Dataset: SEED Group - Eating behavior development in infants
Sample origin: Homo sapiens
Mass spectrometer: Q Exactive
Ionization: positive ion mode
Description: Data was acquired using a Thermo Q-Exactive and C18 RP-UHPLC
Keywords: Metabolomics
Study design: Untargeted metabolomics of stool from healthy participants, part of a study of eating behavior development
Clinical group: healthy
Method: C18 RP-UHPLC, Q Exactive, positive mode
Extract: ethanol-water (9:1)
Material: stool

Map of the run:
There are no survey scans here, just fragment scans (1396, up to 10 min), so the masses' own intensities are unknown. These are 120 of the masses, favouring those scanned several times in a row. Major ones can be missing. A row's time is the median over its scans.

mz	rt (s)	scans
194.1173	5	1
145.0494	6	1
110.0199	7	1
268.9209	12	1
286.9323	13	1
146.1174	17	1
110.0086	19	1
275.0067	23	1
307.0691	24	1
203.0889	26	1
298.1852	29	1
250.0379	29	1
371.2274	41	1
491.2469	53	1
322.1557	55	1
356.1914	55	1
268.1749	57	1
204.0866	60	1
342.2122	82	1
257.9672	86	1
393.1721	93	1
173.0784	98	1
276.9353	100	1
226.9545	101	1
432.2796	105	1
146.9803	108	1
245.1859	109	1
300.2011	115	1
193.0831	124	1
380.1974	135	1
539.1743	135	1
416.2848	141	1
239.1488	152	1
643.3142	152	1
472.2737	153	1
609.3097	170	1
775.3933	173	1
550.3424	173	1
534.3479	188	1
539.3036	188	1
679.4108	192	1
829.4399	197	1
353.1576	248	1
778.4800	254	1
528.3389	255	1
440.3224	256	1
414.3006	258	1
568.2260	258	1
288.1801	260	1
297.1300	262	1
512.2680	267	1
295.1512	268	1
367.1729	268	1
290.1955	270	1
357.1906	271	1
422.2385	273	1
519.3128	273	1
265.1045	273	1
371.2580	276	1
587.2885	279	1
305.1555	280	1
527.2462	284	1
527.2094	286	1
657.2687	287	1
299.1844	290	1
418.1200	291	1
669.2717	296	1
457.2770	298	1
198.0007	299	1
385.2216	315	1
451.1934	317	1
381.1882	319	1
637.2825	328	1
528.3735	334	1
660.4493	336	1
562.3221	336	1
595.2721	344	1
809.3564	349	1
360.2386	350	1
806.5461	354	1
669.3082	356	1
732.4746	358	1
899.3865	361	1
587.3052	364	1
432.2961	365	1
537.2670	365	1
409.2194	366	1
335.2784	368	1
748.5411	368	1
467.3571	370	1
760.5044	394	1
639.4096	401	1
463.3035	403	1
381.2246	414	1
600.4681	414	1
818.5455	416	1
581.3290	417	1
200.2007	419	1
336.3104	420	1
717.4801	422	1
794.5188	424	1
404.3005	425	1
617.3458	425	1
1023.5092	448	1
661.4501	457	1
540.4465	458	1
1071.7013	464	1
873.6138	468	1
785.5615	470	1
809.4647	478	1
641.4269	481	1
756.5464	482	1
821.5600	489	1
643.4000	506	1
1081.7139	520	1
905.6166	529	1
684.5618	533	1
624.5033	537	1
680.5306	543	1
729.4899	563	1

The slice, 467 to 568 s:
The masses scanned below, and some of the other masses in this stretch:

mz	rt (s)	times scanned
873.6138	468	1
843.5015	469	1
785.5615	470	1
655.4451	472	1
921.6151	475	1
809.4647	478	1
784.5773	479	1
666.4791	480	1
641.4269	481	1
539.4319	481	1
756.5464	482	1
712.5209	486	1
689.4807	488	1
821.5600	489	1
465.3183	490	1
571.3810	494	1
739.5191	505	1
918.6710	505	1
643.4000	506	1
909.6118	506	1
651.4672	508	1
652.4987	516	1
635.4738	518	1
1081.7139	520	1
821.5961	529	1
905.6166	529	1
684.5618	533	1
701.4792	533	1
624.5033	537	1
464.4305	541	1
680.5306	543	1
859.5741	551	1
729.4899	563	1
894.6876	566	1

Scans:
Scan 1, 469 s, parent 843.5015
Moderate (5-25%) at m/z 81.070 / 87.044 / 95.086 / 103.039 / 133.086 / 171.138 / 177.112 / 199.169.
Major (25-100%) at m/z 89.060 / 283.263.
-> Low-mass fragments fit 171.138 C10H19O2+, 103.039 C4H7O3+, 95.086 C7H11+, 89.060 C4H9O2+, 87.044 C4H7O2+. Often a marker: 89.060 (polyethylene glycol unit); isomers are possible. No confident formula. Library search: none.

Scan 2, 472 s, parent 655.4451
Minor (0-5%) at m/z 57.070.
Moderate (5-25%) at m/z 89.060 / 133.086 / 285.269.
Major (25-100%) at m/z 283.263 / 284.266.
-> Low-mass fragments fit 89.060 C4H9O2+. Often a marker: 89.060 (polyethylene glycol unit); isomers are possible. No confident formula. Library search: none.

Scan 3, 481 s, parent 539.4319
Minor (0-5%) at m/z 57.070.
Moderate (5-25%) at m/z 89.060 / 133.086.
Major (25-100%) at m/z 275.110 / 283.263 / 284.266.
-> Low-mass fragments fit 89.060 C4H9O2+. Often a marker: 89.060 (polyethylene glycol unit); isomers are possible. No confident formula. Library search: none.

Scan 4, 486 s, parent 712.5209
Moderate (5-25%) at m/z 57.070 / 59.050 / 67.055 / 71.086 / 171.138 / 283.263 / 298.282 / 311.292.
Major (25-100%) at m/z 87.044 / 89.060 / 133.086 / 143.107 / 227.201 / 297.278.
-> Fragments: 297.278 C19H37O2+, 227.201 C14H27O2+, 171.138 C10H19O2+, 143.107 C8H15O2+, 89.060 C4H9O2+, 87.044 C4H7O2+. [M+NH4]+ of C36H70O12; probably CCCCCCCCCCCC(=O)OCCOCCOCCOCCOCCOCCOCCOCCOCCOC(=O)CCCCC or a near isomer. (p = 0.72)

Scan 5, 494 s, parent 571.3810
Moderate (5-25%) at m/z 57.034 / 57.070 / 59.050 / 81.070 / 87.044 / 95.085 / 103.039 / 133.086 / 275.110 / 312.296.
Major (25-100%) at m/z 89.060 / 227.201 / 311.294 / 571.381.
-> Tentative composition C29H56NaO9+. (p = 0.63)

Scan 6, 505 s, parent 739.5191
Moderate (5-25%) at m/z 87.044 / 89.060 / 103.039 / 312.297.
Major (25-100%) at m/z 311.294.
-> Fragments: 311.294 C20H39O2+, 103.039 C4H7O3+, 89.060 C4H9O2+, 87.044 C4H7O2+. [M+H]+ of C38H74O13; probably CCCCCCCCCCCCCCCCCC(=O)OCCOCCOCCOCCOCCOCCOCCOCCOCCOCC(=O)O or a near isomer. (p = 0.74) Class: Carboxylic acids and derivatives.

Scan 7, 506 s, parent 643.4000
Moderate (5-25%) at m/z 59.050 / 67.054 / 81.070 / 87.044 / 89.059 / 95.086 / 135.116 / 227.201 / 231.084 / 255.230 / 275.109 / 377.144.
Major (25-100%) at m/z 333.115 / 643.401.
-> Low-mass fragments fit 95.086 C7H11+, 89.059 C4H9O2+, 87.044 C4H7O2+, 81.070 C6H9+, 59.050 C3H7O+. Often a marker: 89.059 (polyethylene glycol unit); isomers are possible. No confident formula. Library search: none.

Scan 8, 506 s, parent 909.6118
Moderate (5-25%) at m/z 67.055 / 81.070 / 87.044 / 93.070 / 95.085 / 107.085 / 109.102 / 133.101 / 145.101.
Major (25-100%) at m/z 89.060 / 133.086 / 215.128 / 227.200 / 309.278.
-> Low-mass fragments fit 95.085 C7H11+, 93.070 C7H9+, 89.060 C4H9O2+, 87.044 C4H7O2+, 67.055 C5H7+. Often a marker: 89.060 (polyethylene glycol unit); isomers are possible. No confident formula. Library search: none.

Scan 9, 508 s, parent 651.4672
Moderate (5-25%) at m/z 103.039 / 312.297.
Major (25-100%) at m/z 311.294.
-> Assigned ions: 311.294 C20H39O2+, 103.039 C4H7O3+. [M+H]+ of C34H66O11; a weak lead is CCCCCCCCCCCCCCCCCC(=O)OCCOCCOCCOCCOCCOCCOCCOCC(=O)O or something close to it. (p = 0.64)

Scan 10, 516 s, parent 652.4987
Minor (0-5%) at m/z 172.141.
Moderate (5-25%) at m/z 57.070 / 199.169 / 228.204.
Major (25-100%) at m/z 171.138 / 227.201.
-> Assigned ions: 227.201 C14H27O2+, 199.169 C12H23O2+, 171.138 C10H19O2+, 57.070 C4H9+. [M+NH4]+ of C34H66O10; a weak lead is CCCCCCCCCCCC(=O)OCCOCCOCCOCCOCCOCCOCCOC(=O)CCCCCCC or something close to it. (p = 0.53)

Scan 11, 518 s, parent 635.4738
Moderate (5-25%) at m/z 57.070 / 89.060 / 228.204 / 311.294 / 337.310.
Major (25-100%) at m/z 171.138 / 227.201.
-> Appears at about the same time as scan 10, and the two masses fit one molecule, C34H66O10, as [M+NH4]+ there and [M+H]+ here. So this ion is probably C34H67O10+.
Structure candidates for C34H66O10 [M+H]+, most likely first: CCCCCCCCCCCC(=O)OCCOCCOCCOCCOCCOCCOCCOC(=O)CCCCCCC (0.44); other (0.56)

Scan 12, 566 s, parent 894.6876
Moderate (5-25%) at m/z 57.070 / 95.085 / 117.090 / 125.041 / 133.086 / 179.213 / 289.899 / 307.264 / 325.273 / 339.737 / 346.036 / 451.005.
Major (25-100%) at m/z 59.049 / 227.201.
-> Low-mass fragments fit 95.085 C7H11+, 59.049 C3H7O+, 57.070 C4H9+. No confident formula. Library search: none.

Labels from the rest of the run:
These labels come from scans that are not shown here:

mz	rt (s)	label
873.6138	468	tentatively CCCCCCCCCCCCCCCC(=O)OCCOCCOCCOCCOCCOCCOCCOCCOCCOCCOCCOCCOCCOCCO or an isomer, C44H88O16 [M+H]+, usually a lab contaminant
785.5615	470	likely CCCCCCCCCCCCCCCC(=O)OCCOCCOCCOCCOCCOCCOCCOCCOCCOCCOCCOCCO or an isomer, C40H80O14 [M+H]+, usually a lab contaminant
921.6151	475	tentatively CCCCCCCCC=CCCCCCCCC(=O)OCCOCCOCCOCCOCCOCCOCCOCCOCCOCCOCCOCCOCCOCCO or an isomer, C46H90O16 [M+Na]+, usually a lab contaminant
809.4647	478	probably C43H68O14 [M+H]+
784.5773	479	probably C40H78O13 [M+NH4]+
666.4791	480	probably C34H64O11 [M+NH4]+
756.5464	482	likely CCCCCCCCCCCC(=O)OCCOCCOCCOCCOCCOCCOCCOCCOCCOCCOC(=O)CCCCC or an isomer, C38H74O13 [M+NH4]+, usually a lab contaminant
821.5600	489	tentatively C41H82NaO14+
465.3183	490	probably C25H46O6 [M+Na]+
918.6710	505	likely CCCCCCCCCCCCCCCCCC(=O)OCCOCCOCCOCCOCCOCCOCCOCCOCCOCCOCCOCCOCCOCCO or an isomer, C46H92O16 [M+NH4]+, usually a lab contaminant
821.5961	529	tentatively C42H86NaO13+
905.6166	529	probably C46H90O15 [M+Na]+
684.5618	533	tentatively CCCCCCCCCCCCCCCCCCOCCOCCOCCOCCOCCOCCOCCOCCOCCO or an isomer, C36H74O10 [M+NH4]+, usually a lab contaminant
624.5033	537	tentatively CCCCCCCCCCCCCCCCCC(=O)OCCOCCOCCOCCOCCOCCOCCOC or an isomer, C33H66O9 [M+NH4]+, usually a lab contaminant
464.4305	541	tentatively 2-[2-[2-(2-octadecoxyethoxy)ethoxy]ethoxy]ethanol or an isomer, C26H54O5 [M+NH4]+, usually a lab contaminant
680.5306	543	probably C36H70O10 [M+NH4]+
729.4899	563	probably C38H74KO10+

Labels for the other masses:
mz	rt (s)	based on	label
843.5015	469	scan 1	not assigned
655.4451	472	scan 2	not assigned
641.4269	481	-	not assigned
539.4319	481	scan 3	not assigned
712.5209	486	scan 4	likely CCCCCCCCCCCC(=O)OCCOCCOCCOCCOCCOCCOCCOCCOCCOC(=O)CCCCC or an isomer, C36H70O12 [M+NH4]+, usually a lab contaminant
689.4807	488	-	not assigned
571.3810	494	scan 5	tentatively C29H56NaO9+
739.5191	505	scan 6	likely CCCCCCCCCCCCCCCCCC(=O)OCCOCCOCCOCCOCCOCCOCCOCCOCCOCC(=O)O or an isomer, C38H74O13 [M+H]+, usually a lab contaminant
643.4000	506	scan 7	not assigned
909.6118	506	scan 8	not assigned
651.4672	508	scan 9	tentatively CCCCCCCCCCCCCCCCCC(=O)OCCOCCOCCOCCOCCOCCOCCOCC(=O)O or an isomer, C34H66O11 [M+H]+, usually a lab contaminant
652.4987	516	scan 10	tentatively CCCCCCCCCCCC(=O)OCCOCCOCCOCCOCCOCCOCCOC(=O)CCCCCCC or an isomer, C34H66O10 [M+NH4]+, usually a lab contaminant
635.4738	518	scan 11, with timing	probably [M+H]+ of the molecule that gives 652.4987 (C34H66O10), usually a lab contaminant
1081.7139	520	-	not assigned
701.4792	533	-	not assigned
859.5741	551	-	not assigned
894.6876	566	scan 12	not assigned

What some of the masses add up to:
- At 516 s, 2 masses probably come from one molecule, tentatively CCCCCCCCCCCC(=O)OCCOCCOCCOCCOCCOCCOCCOC(=O)CCCCCCC or an isomer (C34H66O10), usually a lab contaminant: 652.4987 [M+NH4]+ and 635.4738 [M+H]+.